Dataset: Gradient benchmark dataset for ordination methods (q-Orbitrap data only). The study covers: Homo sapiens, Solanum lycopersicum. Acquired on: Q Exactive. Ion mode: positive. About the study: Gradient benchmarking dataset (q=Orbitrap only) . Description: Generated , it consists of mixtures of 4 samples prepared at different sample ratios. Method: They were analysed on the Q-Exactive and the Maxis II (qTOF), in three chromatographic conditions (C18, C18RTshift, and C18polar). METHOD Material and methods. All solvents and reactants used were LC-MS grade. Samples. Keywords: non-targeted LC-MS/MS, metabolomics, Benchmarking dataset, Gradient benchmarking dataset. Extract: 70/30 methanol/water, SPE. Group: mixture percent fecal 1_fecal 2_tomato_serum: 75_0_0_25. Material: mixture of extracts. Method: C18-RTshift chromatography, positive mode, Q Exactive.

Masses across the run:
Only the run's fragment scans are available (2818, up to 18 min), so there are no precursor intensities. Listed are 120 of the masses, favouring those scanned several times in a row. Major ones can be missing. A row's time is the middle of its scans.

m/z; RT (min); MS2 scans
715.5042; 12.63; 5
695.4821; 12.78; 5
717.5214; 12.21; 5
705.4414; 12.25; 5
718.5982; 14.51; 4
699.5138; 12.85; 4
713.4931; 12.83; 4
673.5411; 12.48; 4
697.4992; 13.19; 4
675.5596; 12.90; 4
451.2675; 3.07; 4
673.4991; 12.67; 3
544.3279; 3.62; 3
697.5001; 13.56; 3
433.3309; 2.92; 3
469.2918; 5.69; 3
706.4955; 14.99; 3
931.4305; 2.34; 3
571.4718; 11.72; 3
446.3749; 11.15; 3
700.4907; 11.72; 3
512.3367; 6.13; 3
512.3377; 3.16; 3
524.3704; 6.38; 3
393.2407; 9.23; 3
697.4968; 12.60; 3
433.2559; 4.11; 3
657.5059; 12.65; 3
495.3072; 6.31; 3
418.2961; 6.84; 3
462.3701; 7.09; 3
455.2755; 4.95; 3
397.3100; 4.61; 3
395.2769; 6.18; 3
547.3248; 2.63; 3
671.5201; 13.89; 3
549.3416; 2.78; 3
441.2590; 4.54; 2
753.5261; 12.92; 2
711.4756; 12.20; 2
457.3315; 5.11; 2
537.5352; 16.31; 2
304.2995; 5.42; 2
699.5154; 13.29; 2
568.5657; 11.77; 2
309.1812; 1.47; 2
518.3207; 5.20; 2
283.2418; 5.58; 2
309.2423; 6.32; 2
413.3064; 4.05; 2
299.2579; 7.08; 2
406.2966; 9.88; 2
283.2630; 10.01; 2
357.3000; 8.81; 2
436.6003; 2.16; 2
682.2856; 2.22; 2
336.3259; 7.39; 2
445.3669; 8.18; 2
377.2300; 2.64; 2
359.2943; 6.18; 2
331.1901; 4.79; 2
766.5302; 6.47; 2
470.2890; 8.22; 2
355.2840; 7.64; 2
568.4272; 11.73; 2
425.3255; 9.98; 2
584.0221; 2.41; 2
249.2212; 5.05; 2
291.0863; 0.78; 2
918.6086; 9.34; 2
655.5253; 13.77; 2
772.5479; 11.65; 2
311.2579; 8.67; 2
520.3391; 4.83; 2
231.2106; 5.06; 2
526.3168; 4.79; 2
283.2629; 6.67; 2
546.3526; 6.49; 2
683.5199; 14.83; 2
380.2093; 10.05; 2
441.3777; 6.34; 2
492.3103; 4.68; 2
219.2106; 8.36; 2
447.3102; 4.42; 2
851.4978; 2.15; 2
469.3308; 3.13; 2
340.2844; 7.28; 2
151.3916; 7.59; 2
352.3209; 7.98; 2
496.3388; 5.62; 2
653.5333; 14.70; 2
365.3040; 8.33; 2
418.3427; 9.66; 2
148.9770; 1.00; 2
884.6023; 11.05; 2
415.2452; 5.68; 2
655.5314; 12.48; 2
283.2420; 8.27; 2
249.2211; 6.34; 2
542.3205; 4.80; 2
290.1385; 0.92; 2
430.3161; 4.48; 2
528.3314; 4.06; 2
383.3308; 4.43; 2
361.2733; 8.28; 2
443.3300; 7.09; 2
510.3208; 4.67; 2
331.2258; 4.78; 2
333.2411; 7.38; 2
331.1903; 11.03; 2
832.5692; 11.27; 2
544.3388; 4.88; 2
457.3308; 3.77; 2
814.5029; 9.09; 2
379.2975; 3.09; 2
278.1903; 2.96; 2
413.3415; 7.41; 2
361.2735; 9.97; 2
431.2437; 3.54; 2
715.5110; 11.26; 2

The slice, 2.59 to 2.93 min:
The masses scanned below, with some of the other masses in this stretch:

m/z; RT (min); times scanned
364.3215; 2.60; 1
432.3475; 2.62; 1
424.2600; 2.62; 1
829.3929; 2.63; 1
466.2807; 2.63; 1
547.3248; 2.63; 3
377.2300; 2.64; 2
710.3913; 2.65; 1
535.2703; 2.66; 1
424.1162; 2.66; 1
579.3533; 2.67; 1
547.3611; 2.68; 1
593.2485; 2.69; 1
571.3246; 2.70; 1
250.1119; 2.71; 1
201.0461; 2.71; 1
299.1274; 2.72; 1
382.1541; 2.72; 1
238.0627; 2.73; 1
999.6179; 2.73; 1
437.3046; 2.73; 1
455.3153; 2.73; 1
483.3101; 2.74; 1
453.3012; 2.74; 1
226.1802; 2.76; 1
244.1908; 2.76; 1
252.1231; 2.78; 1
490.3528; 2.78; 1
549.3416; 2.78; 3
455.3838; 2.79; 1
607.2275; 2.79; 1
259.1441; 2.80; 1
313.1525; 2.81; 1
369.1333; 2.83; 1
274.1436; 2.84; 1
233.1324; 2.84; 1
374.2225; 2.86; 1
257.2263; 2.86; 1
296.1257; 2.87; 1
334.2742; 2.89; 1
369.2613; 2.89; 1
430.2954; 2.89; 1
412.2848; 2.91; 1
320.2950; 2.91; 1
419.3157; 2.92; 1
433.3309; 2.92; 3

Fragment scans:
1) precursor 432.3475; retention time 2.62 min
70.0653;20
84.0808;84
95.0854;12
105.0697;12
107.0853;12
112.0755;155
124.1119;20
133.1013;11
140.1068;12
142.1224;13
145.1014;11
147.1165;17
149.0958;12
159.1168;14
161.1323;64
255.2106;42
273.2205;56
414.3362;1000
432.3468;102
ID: Tentatively CC1CNC2C(C)C3C(CC4C5CCC6CC(O)CCC6(C)C5CCC43C)OC2(O)C1 or a related isomer (C27H45NO3, [M+H]+). Confidence 0.51. Likely class: Steroids and steroid derivatives.
Peaks: 84.0808 C5H10N+; 112.0755 C6H10NO+; 161.1323 C12H17+; 255.2106 C19H27+; 273.2205 C19H29O+; 414.3362 C27H44NO2+ loss of H2O; 432.3468 precursor
Candidates for C27H45NO3 [M+H]+, with the chance of each: CC1CNC2C(C)C3C(CC4C5CCC6CC(O)CCC6(C)C5CCC43C)OC2(O)C1 (0.18); CC1CNC2(CC1O)OC1CC3C4CCC5CC(O)CCC5(C)C4CCC3(C)C1C2C (0.06); Peimine, CC1CCC2N(C1)CC1C3CC4C(CC(O)C5CC(O)CCC54C)C3CCC1C2(C)O (0.03); other (0.73)

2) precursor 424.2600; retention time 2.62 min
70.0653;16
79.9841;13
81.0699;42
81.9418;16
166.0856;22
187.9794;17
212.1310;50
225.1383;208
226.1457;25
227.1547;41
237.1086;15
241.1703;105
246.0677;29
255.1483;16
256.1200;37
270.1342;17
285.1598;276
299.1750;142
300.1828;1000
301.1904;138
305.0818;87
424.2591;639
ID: Ion formula probably C25H34N3O3+. May be an in-source fragment. Confidence 0.75.
Peaks: 81.0699 C6H9+; 225.1383 C15H17N2+; 227.1547 C15H19N2+; 241.1703 C16H21N2+; 285.1598 C17H21N2O2+; 299.1750 C18H23N2O2+; 300.1828 C18H24N2O2+•; 301.1904 C18H25N2O2+; 424.2591 precursor

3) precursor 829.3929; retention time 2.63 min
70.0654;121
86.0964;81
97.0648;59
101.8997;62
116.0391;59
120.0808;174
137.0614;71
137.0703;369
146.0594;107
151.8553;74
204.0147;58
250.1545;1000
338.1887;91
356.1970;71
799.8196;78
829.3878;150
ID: By mass alone: 120.0808 C8H10N+, 97.0648 C6H9O+, 86.0964 C5H12N+, 70.0654 C4H8N+. Formula: undetermined. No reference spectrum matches.

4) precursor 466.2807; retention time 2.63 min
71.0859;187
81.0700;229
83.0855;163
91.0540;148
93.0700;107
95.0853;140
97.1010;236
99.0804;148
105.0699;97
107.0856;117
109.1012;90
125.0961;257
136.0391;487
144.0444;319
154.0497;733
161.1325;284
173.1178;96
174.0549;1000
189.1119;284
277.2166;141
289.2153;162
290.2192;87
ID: Formula candidates: C25H40NO7+, score 0.53. If C25H40NO7+: fragments: 289.2153 C19H29O2+, 277.2166 C18H29O2+, 189.1119 C9H17O4+, 174.0549 C10H8NO2+, 173.1178 C9H17O3+, 161.1325 C12H17+, 154.0497 C7H8NO3+, 125.0961 C8H13O+, 109.1012 C8H13+, 107.0856 C8H11+, 105.0699 C8H9+, 99.0804 C6H11O+, 97.1010 C7H13+, 95.0853 C7H11+, 93.0700 C7H9+, 91.0540 C7H7+, 83.0855 C6H11+, 81.0700 C6H9+, 71.0859 C5H11+. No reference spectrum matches.

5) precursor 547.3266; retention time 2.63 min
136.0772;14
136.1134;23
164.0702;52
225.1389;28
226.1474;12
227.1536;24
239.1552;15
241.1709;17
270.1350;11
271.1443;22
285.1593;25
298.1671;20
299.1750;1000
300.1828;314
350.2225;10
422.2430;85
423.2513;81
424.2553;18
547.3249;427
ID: C32H43N4O4+; most likely C32H42N4O4 as [M+H]+. No structure assigned. Confidence 0.79.
Peaks: 164.0702 C9H10NO2+; 299.1750 C18H23N2O2+; 300.1828 C18H24N2O2+•; 422.2430 C25H32N3O3+; 547.3249 precursor

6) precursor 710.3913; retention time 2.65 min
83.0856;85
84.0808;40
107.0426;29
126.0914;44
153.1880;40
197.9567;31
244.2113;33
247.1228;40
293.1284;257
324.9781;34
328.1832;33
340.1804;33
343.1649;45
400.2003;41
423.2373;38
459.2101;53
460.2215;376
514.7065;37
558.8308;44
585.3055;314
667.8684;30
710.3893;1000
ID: By mass alone: 126.0914 C7H12NO+, 84.0808 C5H10N+, 83.0856 C6H11+. Formula: undetermined. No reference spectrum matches.

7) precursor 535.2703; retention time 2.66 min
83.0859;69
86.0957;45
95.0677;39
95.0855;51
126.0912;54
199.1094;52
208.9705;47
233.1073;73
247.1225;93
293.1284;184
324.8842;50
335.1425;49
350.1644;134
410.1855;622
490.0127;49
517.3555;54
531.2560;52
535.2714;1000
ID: Ion formula probably C33H35N4O3+. Confidence 0.53.
Peaks: 83.0859 C6H11+; 86.0957 C5H12N+; 95.0855 C7H11+; 126.0912 C7H12NO+; 233.1073 C16H13N2+; 247.1225 C17H15N2+; 293.1284 C18H17N2O2+; 335.1425 C25H19O+; 350.1644 C24H20N3+; 410.1855 C26H24N3O2+; 535.2714 precursor

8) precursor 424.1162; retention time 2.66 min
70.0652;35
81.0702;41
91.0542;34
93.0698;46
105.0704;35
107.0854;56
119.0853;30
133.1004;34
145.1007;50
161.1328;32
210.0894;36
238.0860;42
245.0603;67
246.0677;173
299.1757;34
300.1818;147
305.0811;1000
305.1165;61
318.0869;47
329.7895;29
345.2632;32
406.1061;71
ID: The ion is best explained as C19H15FN7O4+.
Peaks: 81.0702 C6H9+; 93.0698 C7H9+; 238.0860 C15H12NO2+; 246.0677 C12H9FN3O2+; 406.1061 C19H13FN7O3+ loss of H2O

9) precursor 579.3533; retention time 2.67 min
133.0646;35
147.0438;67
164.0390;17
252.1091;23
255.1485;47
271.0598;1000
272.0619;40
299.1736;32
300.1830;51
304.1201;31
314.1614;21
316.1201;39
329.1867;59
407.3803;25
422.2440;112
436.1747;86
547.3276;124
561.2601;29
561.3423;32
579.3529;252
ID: C33H47N4O5+; most likely C33H46N4O5 as [M+H]+. No structure assigned. Confidence 0.81. Likely class: Tetrapyrroles and derivatives. This scan alone may not settle the call.
Peaks: 147.0438 C9H7O2+; 255.1485 C16H19N2O+; 271.0598 C15H11O5+; 329.1867 C19H25N2O3+; 422.2440 C25H32N3O3+; 547.3276 C32H43N4O4+ loss of CH4O; 579.3529 precursor

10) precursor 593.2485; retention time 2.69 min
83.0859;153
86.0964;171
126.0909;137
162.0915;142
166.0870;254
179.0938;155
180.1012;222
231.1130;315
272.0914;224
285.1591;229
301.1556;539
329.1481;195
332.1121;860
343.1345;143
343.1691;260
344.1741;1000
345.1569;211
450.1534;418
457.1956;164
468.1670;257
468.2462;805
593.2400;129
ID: By mass alone: 126.0909 C7H12NO+, 86.0964 C5H12N+, 83.0859 C6H11+. Formula: undetermined. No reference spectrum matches.

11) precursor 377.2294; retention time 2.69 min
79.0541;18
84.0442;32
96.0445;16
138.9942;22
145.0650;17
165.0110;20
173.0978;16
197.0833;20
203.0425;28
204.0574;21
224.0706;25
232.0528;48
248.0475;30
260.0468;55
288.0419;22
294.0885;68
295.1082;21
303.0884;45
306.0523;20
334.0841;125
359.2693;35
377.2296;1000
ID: By mass alone: 96.0445 C5H6NO+, 84.0442 C4H6NO+, 79.0541 C6H7+. Formula: undetermined. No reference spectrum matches.

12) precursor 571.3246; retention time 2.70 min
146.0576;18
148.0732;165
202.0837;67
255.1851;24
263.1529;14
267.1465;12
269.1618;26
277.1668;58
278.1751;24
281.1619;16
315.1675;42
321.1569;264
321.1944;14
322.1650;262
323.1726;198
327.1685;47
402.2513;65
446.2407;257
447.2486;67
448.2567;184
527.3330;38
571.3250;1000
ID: Ion formula probably C32H44N4NaO4+. Confidence 0.66.
Peaks: 146.0576 C7H9NNaO+; 148.0732 C7H11NNaO+; 202.0837 C10H13NNaO2+; 255.1851 C17H23N2+; 267.1465 C15H20N2NaO+; 269.1618 C15H22N2NaO+; 277.1668 C17H22N2Na+; 278.1751 C16H24NO3+; 281.1619 C16H22N2NaO+; 315.1675 C16H24N2NaO3+; 321.1569 C18H22N2NaO2+; 321.1944 C19H26N2NaO+; 322.1650 C18H23N2NaO2+•; 323.1726 C18H24N2NaO2+; 327.1685 C17H24N2NaO3+; 402.2513 C24H33N3NaO+; 446.2407 C25H33N3NaO3+; 448.2567 C25H35N3NaO3+; 571.3250 precursor

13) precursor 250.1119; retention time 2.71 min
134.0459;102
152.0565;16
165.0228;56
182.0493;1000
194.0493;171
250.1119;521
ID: Ion formula C11H16N5S+; adduct and structure open. Confidence 0.99. Likely class: Imidazopyrimidines.
Peaks: 134.0459 C5H4N5+; 165.0228 C6H5N4S+ loss of C5H11N; 182.0493 C6H8N5S+ loss of C5H8; 194.0493 C7H8N5S+ loss of C4H8; 250.1119 precursor

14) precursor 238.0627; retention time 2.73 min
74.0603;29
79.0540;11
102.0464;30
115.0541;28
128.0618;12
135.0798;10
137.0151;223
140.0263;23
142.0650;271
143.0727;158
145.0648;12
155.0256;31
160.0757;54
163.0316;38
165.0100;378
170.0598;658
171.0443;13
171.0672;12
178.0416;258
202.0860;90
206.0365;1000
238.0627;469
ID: C12H13ClNO2+; most likely C12H12ClNO2 as [M+H]+. No structure assigned. Confidence 0.97.
Peaks: 137.0151 C8H6Cl+; 142.0650 C10H8N+ loss of C2H5ClO2; 143.0727 C10H9N+•; 160.0757 C10H10NO+ loss of C2H3ClO; 165.0100 C9H6ClO+ loss of C3H7NO; 170.0598 C11H8NO+; 178.0416 C10H9ClN+ loss of C2H4O2; 202.0860 C12H12NO2+ loss of HCl; 206.0365 C11H9ClNO+ loss of CH4O; 238.0627 precursor

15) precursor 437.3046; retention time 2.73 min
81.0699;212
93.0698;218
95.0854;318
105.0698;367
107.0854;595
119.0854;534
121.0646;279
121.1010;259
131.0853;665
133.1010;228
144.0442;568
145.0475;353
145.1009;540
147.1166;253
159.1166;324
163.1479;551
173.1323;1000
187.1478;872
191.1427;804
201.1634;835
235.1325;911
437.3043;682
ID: Ion formula C29H41O3+; adduct and structure open. Confidence 1.00.
Peaks: 81.0699 C6H9+; 93.0698 C7H9+; 95.0854 C7H11+; 105.0698 C8H9+; 107.0854 C8H11+; 119.0854 C9H11+; 121.0646 C8H9O+; 131.0853 C10H11+; 145.1009 C11H13+; 147.1166 C11H15+; 159.1166 C12H15+; 163.1479 C12H19+; 173.1323 C13H17+; 187.1478 C14H19+; 191.1427 C13H19O+; 201.1634 C15H21+; 235.1325 C14H19O3+; 437.3043 precursor

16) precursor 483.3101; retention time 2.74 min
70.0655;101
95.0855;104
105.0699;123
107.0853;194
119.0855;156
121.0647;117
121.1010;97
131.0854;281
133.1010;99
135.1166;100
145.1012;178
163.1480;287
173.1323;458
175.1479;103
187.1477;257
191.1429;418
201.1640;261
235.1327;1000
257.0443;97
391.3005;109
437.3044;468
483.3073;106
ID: Level 4: C30H43O5+.
Peaks: 95.0855 C7H11+; 105.0699 C8H9+; 107.0853 C8H11+; 119.0855 C9H11+; 121.0647 C8H9O+; 131.0854 C10H11+; 145.1012 C11H13+; 163.1480 C12H19+; 173.1323 C13H17+; 175.1479 C13H19+; 187.1477 C14H19+; 191.1429 C13H19O+; 201.1640 C15H21+; 235.1327 C14H19O3+; 257.0443 C14H9O5+; 391.3005 C28H39O+ loss of C2H4O4; 437.3044 C29H41O3+ loss of CH2O2; 483.3073 precursor

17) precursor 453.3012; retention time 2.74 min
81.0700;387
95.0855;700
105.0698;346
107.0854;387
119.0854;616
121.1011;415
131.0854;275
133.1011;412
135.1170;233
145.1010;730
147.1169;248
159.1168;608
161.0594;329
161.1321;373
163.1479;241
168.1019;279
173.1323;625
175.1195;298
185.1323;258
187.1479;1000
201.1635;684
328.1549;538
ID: Ion formula C29H41O4+; adduct and structure open. Confidence 1.00.
Peaks: 81.0700 C6H9+; 95.0855 C7H11+; 105.0698 C8H9+; 107.0854 C8H11+; 119.0854 C9H11+; 131.0854 C10H11+; 145.1010 C11H13+; 147.1169 C11H15+; 159.1168 C12H15+; 161.0594 C10H9O2+; 161.1321 C12H17+; 163.1479 C12H19+; 173.1323 C13H17+; 185.1323 C14H17+; 187.1479 C14H19+; 201.1635 C15H21+

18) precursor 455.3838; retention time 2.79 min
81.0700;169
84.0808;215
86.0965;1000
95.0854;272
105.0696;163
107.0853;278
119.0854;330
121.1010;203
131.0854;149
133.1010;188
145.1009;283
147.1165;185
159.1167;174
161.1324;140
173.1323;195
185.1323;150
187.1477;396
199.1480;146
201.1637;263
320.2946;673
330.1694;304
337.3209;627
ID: Formula candidates: C26H51N2O4+, score 0.81. The first would be C26H50N2O4 as [M+H]+. If C26H51N2O4+: peaks explained: 337.3209 C21H41N2O+, 320.2946 C21H38NO+, 201.1637 C15H21+, 199.1480 C15H19+, 187.1477 C14H19+, 185.1323 C14H17+, 173.1323 C13H17+, 161.1324 C12H17+, 159.1167 C12H15+, 147.1165 C11H15+, 145.1009 C11H13+, 131.0854 C10H11+, 119.0854 C9H11+, 107.0853 C8H11+, 105.0696 C8H9+, 95.0854 C7H11+, 86.0965 C5H12N+, 84.0808 C5H10N+, 81.0700 C6H9+. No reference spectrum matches.

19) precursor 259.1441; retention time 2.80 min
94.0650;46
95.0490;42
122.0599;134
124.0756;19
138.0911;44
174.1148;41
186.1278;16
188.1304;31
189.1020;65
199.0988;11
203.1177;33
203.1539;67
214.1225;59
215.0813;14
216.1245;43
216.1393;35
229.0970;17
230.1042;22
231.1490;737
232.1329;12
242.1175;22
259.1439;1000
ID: Ion formula C15H19N2O2+; adduct and structure open. Confidence 1.00.
Peaks: 94.0650 C6H8N+; 95.0490 C6H7O+; 122.0599 C7H8NO+; 138.0911 C8H12NO+; 189.1020 C11H13N2O+ loss of C4H6O; 203.1177 C12H15N2O+ loss of C3H4O; 203.1539 C13H19N2+ loss of C2O2; 214.1225 C14H16NO+ loss of CH3NO; 231.1490 C14H19N2O+ loss of CO; 259.1439 precursor

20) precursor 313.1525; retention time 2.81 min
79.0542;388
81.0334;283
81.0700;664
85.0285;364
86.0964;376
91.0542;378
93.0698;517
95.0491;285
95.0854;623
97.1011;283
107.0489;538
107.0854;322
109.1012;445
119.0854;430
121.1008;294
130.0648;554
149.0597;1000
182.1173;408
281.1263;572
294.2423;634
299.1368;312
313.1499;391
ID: Mass differences fit CH4O to 281.1263. By mass alone: 130.0648 C9H8N+, 119.0854 C9H11+, 109.1012 C8H13+, 107.0854 C8H11+, 107.0489 C7H7O+, 97.1011 C7H13+, 95.0854 C7H11+, 95.0491 C6H7O+, 93.0698 C7H9+, 91.0542 C7H7+, 86.0964 C5H12N+, 85.0285 C4H5O2+, 81.0700 C6H9+, 81.0334 C5H5O+, 79.0542 C6H7+. Formula: undetermined. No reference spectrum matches.

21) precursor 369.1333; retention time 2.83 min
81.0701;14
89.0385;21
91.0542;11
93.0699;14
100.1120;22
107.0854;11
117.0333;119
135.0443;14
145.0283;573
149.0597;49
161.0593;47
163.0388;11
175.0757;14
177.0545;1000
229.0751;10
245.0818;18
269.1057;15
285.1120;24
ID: Neutral formula C21H20O6 ([M+H]+); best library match curcumin, SMILES COc1cc(C=CC(=O)CC(=O)C=Cc2ccc(O)c(OC)c2)ccc1O. (Phenylpropanoids and polyketides > Diarylheptanoids).
Peaks: 89.0385 C7H5+; 117.0333 C8H5O+; 145.0283 C9H5O2+; 149.0597 C9H9O2+ from *C=Cc1ccc(O)c(OC)c1; 161.0593 C10H9O2+; 177.0545 C10H9O3+ feruloyl acylium

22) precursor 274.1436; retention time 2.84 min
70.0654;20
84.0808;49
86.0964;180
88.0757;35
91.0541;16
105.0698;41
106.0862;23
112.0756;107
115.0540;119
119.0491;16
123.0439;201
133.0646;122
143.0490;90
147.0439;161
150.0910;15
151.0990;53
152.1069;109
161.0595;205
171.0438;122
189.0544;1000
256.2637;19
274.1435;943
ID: Tentatively O=C(C=CC=Cc1ccc(O)c(O)c1)N1CCCCC1 or a related isomer (C16H19NO3, [M+H]+). Confidence 0.51.
Peaks: 84.0808 C5H10N+; 86.0964 C5H12N+; 105.0698 C8H9+; 112.0756 C6H10NO+; 115.0540 C9H7+; 123.0439 C7H7O2+; 133.0646 C9H9O+; 143.0490 C10H7O+; 147.0439 C9H7O2+; 152.1069 C9H14NO+; 161.0595 C10H9O2+; 171.0438 C11H7O2+; 189.0544 C11H9O3+ loss of C5H11N; 274.1435 precursor
Candidates for C16H19NO3 [M+H]+, with the chance of each: O=C(C=CC=Cc1ccc(O)c(O)c1)N1CCCCC1 (0.38); O=C(C=CC=Cc1cccc(O)c1O)N1CCCCC1 (in silico) (0.03); other (0.59)

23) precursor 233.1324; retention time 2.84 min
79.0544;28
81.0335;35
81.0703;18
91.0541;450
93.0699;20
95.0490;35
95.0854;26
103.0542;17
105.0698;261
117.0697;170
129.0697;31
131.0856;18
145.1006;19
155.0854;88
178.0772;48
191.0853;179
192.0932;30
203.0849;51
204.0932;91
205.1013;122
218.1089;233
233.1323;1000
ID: Ion formula C18H17+; adduct and structure open. Confidence 1.00.
Peaks: 79.0544 C6H7+; 81.0703 C6H9+; 91.0541 C7H7+; 93.0699 C7H9+; 95.0854 C7H11+; 105.0698 C8H9+; 117.0697 C9H9+; 129.0697 C10H9+; 131.0856 C10H11+; 145.1006 C11H13+ loss of C7H4; 155.0854 C12H11+ loss of C6H6; 178.0772 C14H10+•; 191.0853 C15H11+ loss of C3H6; 203.0849 C16H11+ loss of C2H6; 204.0932 C16H12+•; 205.1013 C16H13+ loss of C2H4; 218.1089 C17H14+•; 233.1323 precursor

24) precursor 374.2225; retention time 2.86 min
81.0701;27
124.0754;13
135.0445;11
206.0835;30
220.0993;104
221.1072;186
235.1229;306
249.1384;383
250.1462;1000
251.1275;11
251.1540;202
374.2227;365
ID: Ion C24H28N3O+; neutral C24H27N3O, RDBE 13; structure open.
Peaks: 220.0993 C15H12N2+•; 221.1072 C15H13N2+; 235.1229 C16H15N2+; 249.1384 C17H17N2+; 250.1462 C17H18N2+•; 251.1540 C17H19N2+; 374.2227 precursor

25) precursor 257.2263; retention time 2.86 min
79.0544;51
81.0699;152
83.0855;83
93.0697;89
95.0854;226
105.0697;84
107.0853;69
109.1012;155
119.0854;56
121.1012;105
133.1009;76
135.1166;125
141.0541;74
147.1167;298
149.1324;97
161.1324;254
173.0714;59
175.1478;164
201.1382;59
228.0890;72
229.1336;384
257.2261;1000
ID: Ion formula C19H29+; adduct and structure open. Confidence 1.00.
Peaks: 79.0544 C6H7+; 81.0699 C6H9+; 83.0855 C6H11+; 93.0697 C7H9+; 95.0854 C7H11+; 105.0697 C8H9+; 107.0853 C8H11+; 109.1012 C8H13+; 119.0854 C9H11+; 147.1167 C11H15+; 149.1324 C11H17+; 161.1324 C12H17+ loss of C7H12; 175.1478 C13H19+ loss of C6H10; 257.2261 precursor
Candidates, with the chance of each: Androstane-3,17-diol, CC12CCC3C(CCC4CC(O)CCC43C)C1CCC2O as [M+H-2H2O]+ (0.08); CC12CCCC1C1CC=C3CC(O)CCC3(C)C1CC2 as [M+H-H2O]+ (0.08); CC12CCCC=C1CCC1C2CCC2(C)C(O)CCC12 as [M+H-H2O]+ (0.08); other (0.76)

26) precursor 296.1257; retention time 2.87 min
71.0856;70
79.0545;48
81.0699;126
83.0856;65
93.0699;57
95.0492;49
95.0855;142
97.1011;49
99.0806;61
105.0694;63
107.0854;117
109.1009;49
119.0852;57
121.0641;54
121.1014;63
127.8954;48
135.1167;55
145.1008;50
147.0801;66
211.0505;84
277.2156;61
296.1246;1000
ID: Elutes with scan 22, and the two masses fit one molecule, C16H19NO3, as [M+H]+ there and [M+Na]+ here. Tentatively O=C(C=CC=Cc1ccc(O)c(O)c1)N1CCCCC1 (C16H19NO3, [M+Na]+). This ion alone may not settle the call. Confidence 0.58.
Peaks: 71.0856 C5H11+; 79.0545 C6H7+; 81.0699 C6H9+; 83.0856 C6H11+; 93.0699 C7H9+; 95.0492 C6H7O+; 95.0855 C7H11+; 97.1011 C7H13+; 99.0806 C6H11O+; 105.0694 C8H9+; 107.0854 C8H11+; 109.1009 C8H13+; 119.0852 C9H11+; 121.0641 C8H9O+; 145.1008 C11H13+; 147.0801 C10H11O+; 296.1246 precursor

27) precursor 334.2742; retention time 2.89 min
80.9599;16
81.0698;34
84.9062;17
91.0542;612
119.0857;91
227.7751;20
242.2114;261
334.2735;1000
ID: C21H36NO2+; most likely C21H36NO2 as [M]+. No structure assigned. Confidence 0.93.
Peaks: 81.0698 C6H9+; 91.0542 C7H7+; 119.0857 C9H11+; 242.2114 C14H28NO2+ loss of C7H8; 334.2735 precursor
Candidates for C21H36NO2 [M]+, with the chance of each: C[N+](C)(CCCCCCCCCCCC(=O)O)Cc1ccccc1 (in silico) (0.23); other (0.77)

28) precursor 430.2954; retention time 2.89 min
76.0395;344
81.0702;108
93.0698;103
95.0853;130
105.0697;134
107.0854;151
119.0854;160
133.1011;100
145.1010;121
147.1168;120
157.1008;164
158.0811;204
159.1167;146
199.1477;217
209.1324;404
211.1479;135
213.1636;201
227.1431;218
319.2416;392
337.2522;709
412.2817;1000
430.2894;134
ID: Level 2: glycocholic acid | C26H43NO6 | [M+H-2H2O]+ | CC(CCC(=O)NCC(=O)O)C1CCC2C3C(O)CC4CC(O)CCC4(C)C3CC(O)C12C. Class: Steroids and steroid derivatives.
Peaks: 76.0395 C2H6NO2+; 81.0702 C6H9+; 93.0698 C7H9+; 95.0853 C7H11+; 105.0697 C8H9+; 107.0854 C8H11+; 119.0854 C9H11+; 145.1010 C11H13+; 147.1168 C11H15+; 157.1008 C12H13+; 158.0811 C7H12NO3+ from *C(C)CCC(=O)NCC(=O)O; 159.1167 C12H15+; 199.1477 C15H19+; 209.1324 C16H17+; 211.1479 C16H19+; 213.1636 C16H21+; 227.1431 C16H19O+; 319.2416 C24H31+; 337.2522 C24H33O+ loss of C2H7NO3

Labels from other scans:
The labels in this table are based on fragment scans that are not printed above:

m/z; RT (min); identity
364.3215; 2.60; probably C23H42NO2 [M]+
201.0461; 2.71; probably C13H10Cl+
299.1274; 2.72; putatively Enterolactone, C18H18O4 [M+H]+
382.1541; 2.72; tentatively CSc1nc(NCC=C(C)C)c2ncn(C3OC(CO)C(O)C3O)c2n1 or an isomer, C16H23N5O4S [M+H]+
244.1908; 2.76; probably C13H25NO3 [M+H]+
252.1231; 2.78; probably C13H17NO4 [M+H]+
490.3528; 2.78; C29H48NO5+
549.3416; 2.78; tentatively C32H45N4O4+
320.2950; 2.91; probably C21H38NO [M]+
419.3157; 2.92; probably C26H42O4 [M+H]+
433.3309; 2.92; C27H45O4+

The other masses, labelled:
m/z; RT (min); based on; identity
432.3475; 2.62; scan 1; tentatively CC1CNC2C(C)C3C(CC4C5CCC6CC(O)CCC6(C)C5CCC43C)OC2(O)C1 or an isomer, C27H45NO3 [M+H]+
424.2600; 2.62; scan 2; tentatively C25H34N3O3+
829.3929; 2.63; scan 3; not assigned
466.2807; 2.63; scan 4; not assigned
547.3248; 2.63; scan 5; probably C32H42N4O4 [M+H]+
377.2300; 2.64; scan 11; not assigned
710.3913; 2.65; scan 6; not assigned
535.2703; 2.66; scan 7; tentatively C33H35N4O3+
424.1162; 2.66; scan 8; C19H15FN7O4+
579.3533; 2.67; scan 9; probably C33H46N4O5 [M+H]+
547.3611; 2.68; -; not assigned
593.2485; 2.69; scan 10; not assigned
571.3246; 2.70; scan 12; tentatively C32H44N4NaO4+
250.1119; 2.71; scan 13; C11H16N5S+
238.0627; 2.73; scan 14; probably C12H12ClNO2 [M+H]+
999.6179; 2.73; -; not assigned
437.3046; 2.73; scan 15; C29H41O3+
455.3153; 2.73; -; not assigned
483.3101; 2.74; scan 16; C30H43O5+
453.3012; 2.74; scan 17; C29H41O4+
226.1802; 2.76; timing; probably [M+H-H2O]+ of the molecule that gives 244.1908 (C13H25NO3)
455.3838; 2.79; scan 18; not assigned
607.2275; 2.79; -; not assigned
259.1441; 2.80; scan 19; C15H19N2O2+
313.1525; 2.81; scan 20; not assigned
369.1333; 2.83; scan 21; putatively curcumin, C21H20O6 [M+H]+
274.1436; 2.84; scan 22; tentatively O=C(C=CC=Cc1ccc(O)c(O)c1)N1CCCCC1 or an isomer, C16H19NO3 [M+H]+
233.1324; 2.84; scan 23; C18H17+
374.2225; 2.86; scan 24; C24H28N3O+
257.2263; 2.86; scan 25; C19H29+
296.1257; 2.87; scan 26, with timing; probably [M+Na]+ of the molecule that gives 274.1436 (tentatively O=C(C=CC=Cc1ccc(O)c(O)c1)N1CCCCC1 or an isomer)
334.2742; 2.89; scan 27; probably C21H36NO2 [M]+
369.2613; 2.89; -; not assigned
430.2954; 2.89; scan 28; putatively glycocholic acid, C26H43NO6 [M+H-2H2O]+
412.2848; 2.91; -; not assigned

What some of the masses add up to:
- At 2.76 min, 2 masses probably come from one molecule, C13H25NO3: 244.1908 [M+H]+ and 226.1802 [M+H-H2O]+.
- At 2.84 min, 2 masses probably come from one molecule, tentatively O=C(C=CC=Cc1ccc(O)c(O)c1)N1CCCCC1 or an isomer (C16H19NO3): 274.1436 [M+H]+ and 296.1257 [M+Na]+.